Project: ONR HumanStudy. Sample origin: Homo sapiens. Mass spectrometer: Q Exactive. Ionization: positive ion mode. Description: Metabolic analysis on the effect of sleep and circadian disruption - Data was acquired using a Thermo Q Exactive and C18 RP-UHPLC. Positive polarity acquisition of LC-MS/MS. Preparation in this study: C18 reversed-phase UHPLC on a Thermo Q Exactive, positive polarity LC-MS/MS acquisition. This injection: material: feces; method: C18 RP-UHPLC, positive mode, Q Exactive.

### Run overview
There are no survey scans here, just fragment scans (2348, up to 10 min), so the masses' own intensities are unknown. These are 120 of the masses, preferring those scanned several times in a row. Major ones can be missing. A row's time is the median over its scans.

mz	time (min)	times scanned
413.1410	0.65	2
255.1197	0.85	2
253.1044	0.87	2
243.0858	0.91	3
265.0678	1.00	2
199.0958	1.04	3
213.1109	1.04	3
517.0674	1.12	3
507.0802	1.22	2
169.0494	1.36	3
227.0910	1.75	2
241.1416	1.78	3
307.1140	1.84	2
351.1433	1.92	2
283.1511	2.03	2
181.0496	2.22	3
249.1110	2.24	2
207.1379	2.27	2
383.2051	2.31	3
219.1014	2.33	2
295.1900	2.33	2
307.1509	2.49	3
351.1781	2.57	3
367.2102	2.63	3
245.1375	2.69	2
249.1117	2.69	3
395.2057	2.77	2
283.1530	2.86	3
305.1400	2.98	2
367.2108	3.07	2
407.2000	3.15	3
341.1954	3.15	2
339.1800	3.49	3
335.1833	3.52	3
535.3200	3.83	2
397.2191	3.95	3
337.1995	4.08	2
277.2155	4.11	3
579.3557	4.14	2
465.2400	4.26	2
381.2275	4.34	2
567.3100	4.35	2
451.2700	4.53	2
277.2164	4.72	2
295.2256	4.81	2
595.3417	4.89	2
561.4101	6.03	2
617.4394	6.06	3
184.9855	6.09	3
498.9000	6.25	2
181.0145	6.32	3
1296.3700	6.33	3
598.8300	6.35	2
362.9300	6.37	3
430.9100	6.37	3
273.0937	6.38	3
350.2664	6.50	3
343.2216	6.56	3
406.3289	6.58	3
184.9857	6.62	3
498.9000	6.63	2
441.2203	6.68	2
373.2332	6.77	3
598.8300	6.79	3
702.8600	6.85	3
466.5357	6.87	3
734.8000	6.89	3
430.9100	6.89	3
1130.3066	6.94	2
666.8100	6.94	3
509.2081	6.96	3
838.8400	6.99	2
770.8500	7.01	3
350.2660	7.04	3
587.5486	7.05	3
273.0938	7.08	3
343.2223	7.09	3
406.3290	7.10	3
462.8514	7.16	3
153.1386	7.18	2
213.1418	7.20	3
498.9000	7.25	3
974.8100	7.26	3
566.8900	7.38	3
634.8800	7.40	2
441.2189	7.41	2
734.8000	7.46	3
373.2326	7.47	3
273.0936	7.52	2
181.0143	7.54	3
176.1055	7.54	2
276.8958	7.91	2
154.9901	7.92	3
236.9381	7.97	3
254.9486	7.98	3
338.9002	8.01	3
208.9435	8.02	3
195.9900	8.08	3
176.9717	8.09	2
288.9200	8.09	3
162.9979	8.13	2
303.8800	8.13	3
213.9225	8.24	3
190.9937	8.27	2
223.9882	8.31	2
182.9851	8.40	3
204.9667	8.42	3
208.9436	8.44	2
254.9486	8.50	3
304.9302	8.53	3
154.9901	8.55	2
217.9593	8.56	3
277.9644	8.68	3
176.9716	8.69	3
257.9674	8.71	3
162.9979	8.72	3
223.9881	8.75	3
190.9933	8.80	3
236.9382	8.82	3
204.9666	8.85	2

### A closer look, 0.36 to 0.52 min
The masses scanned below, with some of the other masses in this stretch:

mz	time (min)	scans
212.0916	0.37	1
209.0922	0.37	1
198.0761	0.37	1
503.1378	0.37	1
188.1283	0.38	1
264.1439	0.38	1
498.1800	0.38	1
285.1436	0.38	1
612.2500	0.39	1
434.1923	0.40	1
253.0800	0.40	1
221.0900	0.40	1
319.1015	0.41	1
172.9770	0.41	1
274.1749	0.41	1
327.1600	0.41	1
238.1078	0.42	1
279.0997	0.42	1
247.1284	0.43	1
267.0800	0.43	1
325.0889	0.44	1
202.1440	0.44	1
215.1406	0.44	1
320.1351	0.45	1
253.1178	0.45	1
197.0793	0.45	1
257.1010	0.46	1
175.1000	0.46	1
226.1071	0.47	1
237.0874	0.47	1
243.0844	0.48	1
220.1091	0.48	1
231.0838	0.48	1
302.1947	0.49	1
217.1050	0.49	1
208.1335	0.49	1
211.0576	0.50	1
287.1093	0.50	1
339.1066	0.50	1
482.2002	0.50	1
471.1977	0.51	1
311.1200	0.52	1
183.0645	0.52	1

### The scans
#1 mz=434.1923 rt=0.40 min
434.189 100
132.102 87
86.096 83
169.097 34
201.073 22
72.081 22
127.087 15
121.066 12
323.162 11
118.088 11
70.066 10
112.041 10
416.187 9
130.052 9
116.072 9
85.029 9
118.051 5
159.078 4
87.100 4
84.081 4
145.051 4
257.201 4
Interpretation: Best ion formula, uncertain: C17H32N5O4S2+. A better scan would help confirm this.
Fragment ions: 434.189 precursor; 201.073 C13H13S+; 169.097 C8H13N2O2+; 132.102 C6H14NO2+; 127.087 C6H11N2O+; 121.066 C8H9O+; 118.088 C5H12NO2+; 118.051 C4H8NO3+; 116.072 C5H10NO2+; 112.041 C5H6NO2+; 86.096 C5H12N+; 85.029 C4H5O2+; 84.081 C5H10N+; 72.081 C4H10N+; 70.066 C4H8N+

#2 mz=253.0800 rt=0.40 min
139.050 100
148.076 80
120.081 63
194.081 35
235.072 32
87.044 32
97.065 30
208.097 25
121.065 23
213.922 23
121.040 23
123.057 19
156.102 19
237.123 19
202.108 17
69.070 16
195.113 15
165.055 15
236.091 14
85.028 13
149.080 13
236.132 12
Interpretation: Small ions: 87.044 C4H7O2+, 69.070 C5H9+. Ranked ion formulas (unconfirmed): C11H13N2O5+, score 0.25.

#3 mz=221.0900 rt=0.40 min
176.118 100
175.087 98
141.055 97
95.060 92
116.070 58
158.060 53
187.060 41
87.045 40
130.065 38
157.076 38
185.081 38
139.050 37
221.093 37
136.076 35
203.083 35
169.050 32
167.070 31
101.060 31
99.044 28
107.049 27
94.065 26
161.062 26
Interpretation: Likely formula C11H12N2O3 ([M+H]+, ion C11H13N2O3+). A better scan would help confirm this.
Possible structures for C11H12N2O3 [M+H]+ (probability): 0.27 Oxindolylalanine, NC(CC1C(=O)Nc2ccccc21)C(=O)O; 0.03 O=C(O)C1CC2c3ccccc3NOC2N1; 0.70 none of these
Fragment ions: 221.093 precursor; 203.083 C11H11N2O2+ (H2O lost); 175.087 C10H11N2O+ (CH2O2 lost); 167.070 C9H11O3+ (C2H2N2 lost); 158.060 C10H8NO+ (CH5NO2 lost); 157.076 C10H9N2+ (CH2O2 + H2O lost); 141.055 C7H9O3+ (C4H4N2 lost); 139.050 C6H7N2O2+ (C5H6O lost); 136.076 C8H10NO+ (C3H3NO2 lost); 130.065 C9H8N+ (C2H5NO3 lost); 116.070 C5H10NO2+ (C6H3NO lost); 107.049 C7H7O+ (C4H6N2O2 lost); 101.060 C5H9O2+ (C6H4N2O lost); 99.044 C5H7O2+ (C6H6N2O lost); 95.060 C5H7N2+ (C6H6O3 lost); 94.065 C6H8N+ (C5H5NO3 lost); 87.045 C4H7O2+ (C7H6N2O lost)

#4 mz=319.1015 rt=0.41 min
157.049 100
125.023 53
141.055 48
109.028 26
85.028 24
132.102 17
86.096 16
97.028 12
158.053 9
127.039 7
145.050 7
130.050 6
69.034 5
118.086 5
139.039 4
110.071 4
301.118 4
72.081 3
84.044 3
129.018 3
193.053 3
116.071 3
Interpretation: Precursor loses C6H10O5 to 157.049. Small ions: 86.096 C5H12N+. Often a marker: 86.096 (leucine or isoleucine immonium); isomers are possible.

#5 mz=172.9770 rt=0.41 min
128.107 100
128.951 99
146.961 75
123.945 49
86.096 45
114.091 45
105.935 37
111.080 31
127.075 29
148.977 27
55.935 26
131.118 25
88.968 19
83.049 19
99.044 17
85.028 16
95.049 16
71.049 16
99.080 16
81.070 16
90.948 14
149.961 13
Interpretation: Likely iron adduct ion: FeC4H7NO3+.

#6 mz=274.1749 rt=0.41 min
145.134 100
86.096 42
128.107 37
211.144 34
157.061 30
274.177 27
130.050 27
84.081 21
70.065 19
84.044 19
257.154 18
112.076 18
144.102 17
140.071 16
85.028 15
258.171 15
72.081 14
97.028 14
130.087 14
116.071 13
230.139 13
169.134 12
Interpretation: Likely formula C12H23N3O4 ([M+H]+, ion C12H24N3O4+). Class: Carboxylic acids and derivatives.
Possible structures for C12H23N3O4 [M+H]+ (probability): 0.20 CC(=O)NCCCCCNC(=O)CCC(N)C(=O)O (in silico); 0.80 none of these
Fragment ions: 274.177 precursor; 230.139 C11H20NO4+ (CH4N2 lost); 211.144 C11H19N2O2+ (CH5NO2 lost); 169.134 C9H17N2O+ (C3H7NO3 lost); 157.061 C6H9N2O3+ (C6H15NO lost); 145.134 C7H17N2O+ (C5H7NO3 lost); 144.102 C7H14NO2+ (C5H10N2O2 lost); 140.071 C7H10NO2+ (C5H14N2O2 lost); 130.087 C6H12NO2+ (C6H12N2O2 lost); 130.050 C5H8NO3+ (C7H16N2O lost); 128.107 C7H14NO+ (C5H10N2O3 lost); 116.071 C5H10NO2+ (C7H14N2O2 lost); 112.076 C6H10NO+ (C6H14N2O3 lost); 97.028 C5H5O2+ (C7H19N3O2 lost); 86.096 C5H12N+ (C7H12N2O4 lost); 85.028 C4H5O2+ (C8H19N3O2 lost); 84.081 C5H10N+ (C7H14N2O4 lost); 84.044 C4H6NO+ (C8H18N2O3 lost); 72.081 C4H10N+; 70.065 C4H8N+

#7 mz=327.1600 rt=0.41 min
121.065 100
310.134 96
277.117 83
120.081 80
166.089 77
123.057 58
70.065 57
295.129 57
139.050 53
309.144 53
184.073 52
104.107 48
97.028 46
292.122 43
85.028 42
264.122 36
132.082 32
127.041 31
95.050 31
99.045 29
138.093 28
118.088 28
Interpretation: Precursor loses NH3 to 310.134, H2O + NH3 to 292.122. Small ions: 118.088 C5H12NO2+, 104.107 C5H14NO+, 70.065 C4H8N+. Often a marker: 104.107 (choline), 70.065 (proline immonium); isomers are possible.

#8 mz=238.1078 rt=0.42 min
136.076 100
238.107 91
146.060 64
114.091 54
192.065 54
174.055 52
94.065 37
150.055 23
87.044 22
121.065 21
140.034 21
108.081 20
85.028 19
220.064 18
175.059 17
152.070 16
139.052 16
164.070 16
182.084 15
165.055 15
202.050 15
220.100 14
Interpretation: Likely formula C12H15NO4 ([M+H]+, ion C12H16NO4+).
Fragment ions: 238.107 precursor; 192.065 C10H10NO3+ (C2H6O lost); 174.055 C10H8NO2+; 165.055 C9H9O3+ (C3H7NO lost); 164.070 C9H10NO2+ (C3H6O2 lost); 152.070 C8H10NO2+ (C4H6O2 lost); 150.055 C8H8NO2+ (C4H8O2 lost); 146.060 C9H8NO+ (C3H8O3 lost); 140.034 C6H6NO3+ (C6H10O lost); 136.076 C8H10NO+ (C4H6O3 lost); 121.065 C8H9O+ (C4H7NO3 lost); 114.091 C6H12NO+ (C6H4O3 lost); 108.081 C7H10N+ (C5H6O4 lost); 94.065 C6H8N+ (C6H8O4 lost); 87.044 C4H7O2+ (C8H9NO2 lost); 85.028 C4H5O2+ (C8H11NO2 lost)

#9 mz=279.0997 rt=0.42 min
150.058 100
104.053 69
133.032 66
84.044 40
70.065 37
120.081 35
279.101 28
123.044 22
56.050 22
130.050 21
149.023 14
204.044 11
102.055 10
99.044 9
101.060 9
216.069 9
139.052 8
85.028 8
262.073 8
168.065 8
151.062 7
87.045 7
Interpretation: [M+H]+ of C10H18N2O5S; probably gamma-Glutamylmethionine, CSCCC(NC(=O)CCC(N)C(=O)O)C(=O)O or a near isomer. Class: Carboxylic acids and derivatives.
Possible structures for C10H18N2O5S [M+H]+ (probability): 0.43 gamma-Glutamylmethionine, CSCCC(NC(=O)CCC(N)C(=O)O)C(=O)O; 0.57 none of these
Fragment ions: 279.101 precursor; 262.073 C10H16NO5S+ (NH3 lost); 216.069 C9H14NO3S+ (CH5NO2 lost); 168.065 C8H10NO3+; 150.058 C5H12NO2S+ (C5H7NO3 lost); 149.023 C8H5O3+; 139.052 C3H11N2O2S+ (C7H8O3 lost); 133.032 C5H9O2S+ (C5H10N2O3 lost); 130.050 C5H8NO3+ (C5H11NO2S lost); 123.044 C7H7O2+; 120.081 C8H10N+; 104.053 C4H10NS+ (C6H9NO5 lost); 102.055 C4H8NO2+ (C6H11NO3S lost); 101.060 C5H9O2+ (C5H10N2O3S lost); 99.044 C5H7O2+ (C5H12N2O3S lost); 87.045 C4H7O2+ (C6H12N2O3S lost); 85.028 C4H5O2+ (C6H14N2O3S lost); 84.044 C4H6NO+ (C6H13NO4S lost); 70.065 C4H8N+; 56.050 C3H6N+

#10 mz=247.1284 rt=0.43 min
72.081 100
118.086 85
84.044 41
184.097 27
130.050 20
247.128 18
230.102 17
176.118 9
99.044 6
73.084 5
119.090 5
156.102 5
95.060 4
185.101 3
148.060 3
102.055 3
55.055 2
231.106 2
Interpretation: Tentatively gamma-glutamylvaline, CC(C)C(NC(=O)CCC(N)C(=O)O)C(=O)O (C10H18N2O5, [M+H]+). Class: Carboxylic acids and derivatives.
Possible structures for C10H18N2O5 [M+H]+ (probability): 0.70 gamma-glutamylvaline, CC(C)C(NC(=O)CCC(N)C(=O)O)C(=O)O; 0.04 2-amino-5-[[(1S)-1-carboxybutyl]amino]-5-oxopentanoic acid, CCCC(NC(=O)CCC(N)C(=O)O)C(=O)O; 0.26 none of these
Fragment ions: 247.128 precursor; 230.102 C10H16NO5+ (NH3 lost); 184.097 C9H14NO3+ (CH5NO2 lost); 156.102 C8H14NO2+ (C2H5NO3 lost); 130.050 C5H8NO3+ (C5H11NO2 lost); 118.086 C5H12NO2+ (C5H7NO3 lost); 99.044 C5H7O2+ (C5H12N2O3 lost); 95.060 C5H7N2+ (C5H12O5 lost); 84.044 C4H6NO+ (C6H13NO4 lost); 72.081 C4H10N+ (C6H9NO5 lost)

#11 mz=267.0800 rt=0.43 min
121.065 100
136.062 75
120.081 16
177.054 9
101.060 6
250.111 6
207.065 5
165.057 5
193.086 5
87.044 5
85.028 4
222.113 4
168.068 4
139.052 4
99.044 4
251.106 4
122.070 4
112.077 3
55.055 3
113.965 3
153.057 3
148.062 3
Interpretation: Ranked ion formulas (unconfirmed): C12H15N2O3S+, score 0.78. The first would be C12H14N2O3S as [M+H]+. If C12H15N2O3S+: fragments: 193.086 C11H13O3+, 177.054 C10H9O3+, 121.065 C8H9O+, 120.081 C8H10N+, 101.060 C5H9O2+, 87.044 C4H7O2+, 85.028 C4H5O2+.

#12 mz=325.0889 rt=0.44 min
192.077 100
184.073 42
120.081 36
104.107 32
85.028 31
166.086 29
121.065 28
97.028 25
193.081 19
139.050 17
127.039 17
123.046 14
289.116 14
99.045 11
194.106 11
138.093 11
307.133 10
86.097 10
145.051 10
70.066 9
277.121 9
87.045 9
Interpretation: Small ions: 104.107 C5H14NO+, 87.045 C4H7O2+, 86.097 C5H12N+, 70.066 C4H8N+. Often a marker: 104.107 (choline); isomers are possible. Ranked ion formulas (unconfirmed): C9H18N4O7P+, score 0.11.

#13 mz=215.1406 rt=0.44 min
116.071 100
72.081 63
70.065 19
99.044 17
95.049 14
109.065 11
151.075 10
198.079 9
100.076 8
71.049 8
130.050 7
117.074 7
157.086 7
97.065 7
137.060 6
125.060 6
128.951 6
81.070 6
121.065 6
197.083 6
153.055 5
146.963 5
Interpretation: Likely formula C10H18N2O3 ([M+H]+, ion C10H19N2O3+). Class: Carboxylic acids and derivatives.
Fragment ions: 157.086 C8H13O3+ (C2H6N2 lost); 151.075 C9H11O2+; 137.060 C8H9O2+; 130.050 C5H8NO3+ (C5H11N lost); 125.060 C7H9O2+ (C3H10N2O lost); 121.065 C8H9O+; 116.071 C5H10NO2+ (C5H9NO lost); 109.065 C7H9O+ (C3H10N2O2 lost); 100.076 C5H10NO+ (C5H9NO2 lost); 99.044 C5H7O2+ (C5H12N2O lost); 97.065 C6H9O+ (C4H10N2O2 lost); 95.049 C6H7O+ (C4H12N2O2 lost); 81.070 C6H9+ (C4H10N2O3 lost); 72.081 C4H10N+ (C6H9NO3 lost); 71.049 C4H7O+ (C6H12N2O2 lost); 70.065 C4H8N+ (C6H11NO3 lost)

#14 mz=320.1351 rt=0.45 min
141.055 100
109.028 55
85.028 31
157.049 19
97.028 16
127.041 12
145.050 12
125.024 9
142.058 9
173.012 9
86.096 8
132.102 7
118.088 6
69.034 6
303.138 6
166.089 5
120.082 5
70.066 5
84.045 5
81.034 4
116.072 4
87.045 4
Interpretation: Likely formula C13H18O8 ([M+NH4]+, ion C13H22NO8+). Class: Organooxygen compounds.
Possible structures for C13H18O8 [M+NH4]+ (probability): 0.26 Methoxybenzenediol + O-Hex, COc1cc(O)ccc1OC1OC(CO)C(O)C(O)C1O; 0.13 COc1cc(O)cc(OC2OC(CO)C(O)C(O)C2O)c1; 0.12 Tachioside, COc1cc(OC2OC(CO)C(O)C(O)C2O)ccc1O; 0.07 COc1ccc(O)c(OC2OC(CO)C(O)C(O)C2O)c1; 0.06 COc1c(O)cccc1OC1OC(CO)C(O)C(O)C1O; 0.36 none of these
Fragment ions: 157.049 C7H9O4+ (C6H13NO4 lost); 145.050 C6H9O4+ (C7H13NO4 lost); 141.055 C7H9O3+ (C6H13NO5 lost); 127.041 C6H7O3+ (C7H15NO5 lost); 125.024 C6H5O3+ (C7H17NO5 lost); 109.028 C6H5O2+; 97.028 C5H5O2+; 85.028 C4H5O2+; 81.034 C5H5O+; 69.034 C4H5O+

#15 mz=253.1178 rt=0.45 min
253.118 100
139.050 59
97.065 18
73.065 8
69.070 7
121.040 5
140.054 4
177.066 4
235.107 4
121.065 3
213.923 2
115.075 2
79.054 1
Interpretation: Likely formula C12H16N2O4 ([M+H]+, ion C12H17N2O4+).
Fragment ions: 253.118 precursor; 235.107 C12H15N2O3+ (H2O lost); 177.066 C9H9N2O2+ (C3H8O2 lost); 139.050 C6H7N2O2+ (C6H10O2 lost); 121.065 C8H9O+ (C4H8N2O3 lost); 121.040 C6H5N2O+ (C6H12O3 lost); 97.065 C6H9O+ (C6H8N2O3 lost); 73.065 C4H9O+ (C8H8N2O3 lost); 69.070 C5H9+ (C7H8N2O4 lost)

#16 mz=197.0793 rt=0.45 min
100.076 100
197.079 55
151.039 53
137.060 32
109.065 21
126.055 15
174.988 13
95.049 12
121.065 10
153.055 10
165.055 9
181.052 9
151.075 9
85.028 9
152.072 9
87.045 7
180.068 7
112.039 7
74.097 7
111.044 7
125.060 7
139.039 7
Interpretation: Best ion formula, uncertain: C10H13O4+.
Fragment ions: 197.079 precursor; 165.055 C9H9O3+ (CH4O lost); 153.055 C8H9O3+ (C2H4O lost); 151.075 C9H11O2+ (CH2O2 lost); 151.039 C8H7O3+ (C2H6O lost); 139.039 C7H7O3+ (C3H6O lost); 137.060 C8H9O2+ (C2H4O2 lost); 125.060 C7H9O2+ (C3H4O2 lost); 121.065 C8H9O+ (C2H4O3 lost); 111.044 C6H7O2+ (C4H6O2 lost); 109.065 C7H9O+ (C3H4O3 lost); 95.049 C6H7O+ (C4H6O3 lost); 87.045 C4H7O2+ (C6H6O2 lost); 85.028 C4H5O2+ (C6H8O2 lost)

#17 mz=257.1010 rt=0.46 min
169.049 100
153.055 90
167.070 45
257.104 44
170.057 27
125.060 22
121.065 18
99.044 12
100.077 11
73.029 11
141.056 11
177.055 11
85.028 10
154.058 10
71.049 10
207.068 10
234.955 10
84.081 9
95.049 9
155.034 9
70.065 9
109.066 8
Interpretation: Likely formula C12H16O6 ([M+H]+, ion C12H17O6+).
Fragment ions: 257.104 precursor; 177.055 C10H9O3+; 169.049 C8H9O4+ (C4H8O2 lost); 167.070 C9H11O3+ (C3H6O3 lost); 155.034 C7H7O4+ (C5H10O2 lost); 153.055 C8H9O3+ (C4H8O3 lost); 125.060 C7H9O2+ (C5H8O4 lost); 121.065 C8H9O+ (C4H8O5 lost); 109.066 C7H9O+ (C5H8O5 lost); 99.044 C5H7O2+ (C7H10O4 lost); 95.049 C6H7O+ (C6H10O5 lost); 85.028 C4H5O2+ (C8H12O4 lost); 73.029 C3H5O2+ (C9H12O4 lost); 71.049 C4H7O+ (C8H10O5 lost)

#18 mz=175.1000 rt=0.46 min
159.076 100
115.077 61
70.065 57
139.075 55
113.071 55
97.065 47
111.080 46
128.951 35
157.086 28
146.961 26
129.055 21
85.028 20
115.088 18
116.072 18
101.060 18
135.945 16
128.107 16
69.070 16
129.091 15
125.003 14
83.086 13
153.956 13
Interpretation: Small ions: 83.086 C6H11+, 70.065 C4H8N+, 69.070 C5H9+. Often a marker: 70.065 (proline immonium); isomers are possible.

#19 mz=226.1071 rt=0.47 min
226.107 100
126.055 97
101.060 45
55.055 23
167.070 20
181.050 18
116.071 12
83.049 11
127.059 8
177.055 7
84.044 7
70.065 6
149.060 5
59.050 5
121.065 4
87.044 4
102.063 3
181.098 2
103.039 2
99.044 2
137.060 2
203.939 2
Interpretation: Likely formula C11H15NO4 ([M+H]+, ion C11H16NO4+).
Possible structures for C11H15NO4 [M+H]+ (probability): 0.17 5-(3-hydroxy-2-methyl-4-oxo-1-pyridinyl)pentanoic acid, Cc1c(O)c(=O)ccn1CCCCC(=O)O; 0.83 none of these
Fragment ions: 226.107 precursor; 181.050 C9H9O4+ (C2H7N lost); 177.055 C10H9O3+; 167.070 C9H11O3+ (C2H5NO lost); 149.060 C9H9O2+ (C2H7NO2 lost); 126.055 C6H8NO2+ (C5H8O2 lost); 116.071 C5H10NO2+ (C6H6O2 lost); 101.060 C5H9O2+ (C6H7NO2 lost); 84.044 C4H6NO+ (C7H10O3 lost); 83.049 C5H7O+ (C6H9NO3 lost); 70.065 C4H8N+ (C7H8O4 lost); 59.050 C3H7O+ (C8H9NO3 lost); 55.055 C4H7+ (C7H9NO4 lost)

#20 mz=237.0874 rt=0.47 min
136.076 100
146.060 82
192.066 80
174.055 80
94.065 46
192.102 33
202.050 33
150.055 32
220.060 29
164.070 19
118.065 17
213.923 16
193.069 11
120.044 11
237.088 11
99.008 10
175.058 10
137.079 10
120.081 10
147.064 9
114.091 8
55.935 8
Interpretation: The ion is C11H13N2O4+. Possibly formed in the source.
Fragment ions: 237.088 precursor; 220.060 C11H10NO4+ (NH3 lost); 202.050 C11H8NO3+ (H2O + NH3 lost); 192.066 C10H10NO3+ (CH3NO lost); 174.055 C10H8NO2+ (CH5NO2 lost); 164.070 C9H10NO2+ (C2H3NO2 lost); 150.055 C8H8NO2+ (C3H5NO2 lost); 146.060 C9H8NO+ (C2H5NO3 lost); 136.076 C8H10NO+ (C3H3NO3 lost); 120.081 C8H10N+ (C3H3NO4 lost); 120.044 C7H6NO+ (C4H7NO3 lost); 118.065 C8H8N+ (C3H5NO4 lost); 99.008 C4H3O3+ (C7H10N2O lost); 94.065 C6H8N+ (C5H5NO4 lost)

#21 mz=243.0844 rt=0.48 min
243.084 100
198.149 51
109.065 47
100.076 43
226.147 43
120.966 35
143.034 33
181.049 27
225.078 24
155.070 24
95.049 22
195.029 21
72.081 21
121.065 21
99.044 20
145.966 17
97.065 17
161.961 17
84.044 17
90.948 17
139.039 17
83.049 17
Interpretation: Small ions: 72.081 C4H10N+.

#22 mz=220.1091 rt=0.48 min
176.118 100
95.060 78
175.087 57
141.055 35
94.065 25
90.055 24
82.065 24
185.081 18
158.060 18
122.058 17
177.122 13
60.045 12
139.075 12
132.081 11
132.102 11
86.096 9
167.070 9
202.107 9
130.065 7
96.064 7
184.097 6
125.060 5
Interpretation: Likely formula C11H13N3O2 ([M+H]+, ion C11H14N3O2+).
Fragment ions: 176.118 C10H14N3+ (CO2 lost); 175.087 C10H11N2O+ (CH3NO lost); 158.060 C10H8NO+ (CH6N2O lost); 139.075 C8H11O2+ (C3H3N3 lost); 132.081 C9H10N+ (C2H4N2O2 lost); 130.065 C9H8N+ (C2H6N2O2 lost); 125.060 C7H9O2+ (C4H5N3 lost); 95.060 C5H7N2+ (C6H7NO2 lost); 94.065 C6H8N+ (C5H6N2O2 lost); 90.055 C3H8NO2+ (C8H6N2 lost); 82.065 C5H8N+ (C6H6N2O2 lost); 60.045 C2H6NO+ (C9H8N2O lost)

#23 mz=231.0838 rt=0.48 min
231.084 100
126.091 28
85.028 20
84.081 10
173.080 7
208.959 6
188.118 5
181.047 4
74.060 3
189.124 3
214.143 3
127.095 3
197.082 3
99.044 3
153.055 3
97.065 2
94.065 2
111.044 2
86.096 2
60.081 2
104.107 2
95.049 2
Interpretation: Small ions: 84.081 C5H10N+, 74.060 C3H8NO+, 60.081 C3H10N+. Often a marker: 84.081 (lysine or pipecolate immonium); isomers are possible.

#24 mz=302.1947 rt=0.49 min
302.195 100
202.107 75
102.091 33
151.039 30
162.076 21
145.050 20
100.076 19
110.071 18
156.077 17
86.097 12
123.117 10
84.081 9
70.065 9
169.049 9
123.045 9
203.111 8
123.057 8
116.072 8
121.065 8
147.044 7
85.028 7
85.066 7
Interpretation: Best ion formula, uncertain: C15H28NO5+.
Possible structures for C15H27NO5 [M+H]+ (probability): 0.22 CC1(C)CC(O)CC(C)(C)N1CCOC(=O)CCC(=O)O; 0.08 CC1(C)CC(O)CC(C)(C)N1CCOC(=O)CCOC=O; 0.70 none of these
Fragment ions: 302.195 precursor; 202.107 C9H16NO4+ (C6H12O lost); 162.076 C6H12NO4+ (C9H16O lost); 151.039 C8H7O3+; 147.044 C9H7O2+; 145.050 C6H9O4+ (C9H19NO lost); 123.117 C9H15+ (C6H13NO5 lost); 123.045 C7H7O2+; 121.065 C8H9O+; 116.072 C5H10NO2+ (C10H18O3 lost); 102.091 C5H12NO+; 100.076 C5H10NO+; 86.097 C5H12N+; 85.066 C5H9O+; 85.028 C4H5O2+; 84.081 C5H10N+; 70.065 C4H8N+

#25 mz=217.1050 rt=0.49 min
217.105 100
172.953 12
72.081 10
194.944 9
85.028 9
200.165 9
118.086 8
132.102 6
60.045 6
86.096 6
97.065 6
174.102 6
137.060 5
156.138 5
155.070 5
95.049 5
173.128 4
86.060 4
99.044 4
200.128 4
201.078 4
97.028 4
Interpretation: Small ions: 86.096 C5H12N+, 86.060 C4H8NO+, 72.081 C4H10N+, 60.045 C2H6NO+. Often a marker: 86.096 (leucine or isoleucine immonium); isomers are possible.

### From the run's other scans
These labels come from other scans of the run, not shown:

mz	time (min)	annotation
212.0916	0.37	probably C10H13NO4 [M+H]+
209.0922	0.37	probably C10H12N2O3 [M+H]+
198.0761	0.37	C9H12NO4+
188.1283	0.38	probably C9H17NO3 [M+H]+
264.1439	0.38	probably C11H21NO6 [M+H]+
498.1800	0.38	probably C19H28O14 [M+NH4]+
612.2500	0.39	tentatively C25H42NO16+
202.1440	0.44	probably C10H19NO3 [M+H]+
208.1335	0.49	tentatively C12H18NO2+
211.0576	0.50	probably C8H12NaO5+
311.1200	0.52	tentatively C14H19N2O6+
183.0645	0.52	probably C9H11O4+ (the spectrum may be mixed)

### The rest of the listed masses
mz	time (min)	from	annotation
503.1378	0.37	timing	probably [M+Na]+ of the molecule that gives 498.1800 (C19H28O14)
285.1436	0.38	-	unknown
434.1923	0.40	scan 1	tentatively C17H32N5O4S2+
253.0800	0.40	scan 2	unknown
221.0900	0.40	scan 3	probably C11H12N2O3 [M+H]+
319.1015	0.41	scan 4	unknown
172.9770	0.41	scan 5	probably an iron adduct ion
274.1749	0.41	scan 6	probably C12H23N3O4 [M+H]+
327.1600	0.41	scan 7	unknown
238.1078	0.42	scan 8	probably C12H15NO4 [M+H]+
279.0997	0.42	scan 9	likely gamma-Glutamylmethionine or an isomer, C10H18N2O5S [M+H]+
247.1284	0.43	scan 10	tentatively gamma-glutamylvaline, C10H18N2O5 [M+H]+
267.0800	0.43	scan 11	unknown
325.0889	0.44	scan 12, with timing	probably [M+Na]+ of the molecule that gives 320.1351 (C13H18O8)
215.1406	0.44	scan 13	probably C10H18N2O3 [M+H]+
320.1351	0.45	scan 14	probably C13H18O8 [M+NH4]+
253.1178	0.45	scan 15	probably C12H16N2O4 [M+H]+
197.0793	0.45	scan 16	tentatively C10H13O4+
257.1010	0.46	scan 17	probably C12H16O6 [M+H]+
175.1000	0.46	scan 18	unknown
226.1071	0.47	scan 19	probably C11H15NO4 [M+H]+
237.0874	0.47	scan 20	probably C11H13N2O4+
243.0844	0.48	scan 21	unknown
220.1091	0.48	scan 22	probably C11H13N3O2 [M+H]+
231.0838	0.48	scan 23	unknown
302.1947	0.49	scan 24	tentatively C15H28NO5+
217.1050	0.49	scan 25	unknown
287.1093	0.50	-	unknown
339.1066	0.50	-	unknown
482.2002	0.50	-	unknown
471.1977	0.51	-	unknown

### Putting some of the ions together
- At 0.38 min, 2 masses probably come from one molecule, C19H28O14: 498.1800 [M+NH4]+ and 503.1378 [M+Na]+.
- At 0.45 min, 2 masses probably come from one molecule, C13H18O8: 320.1351 [M+NH4]+ and 325.0889 [M+Na]+.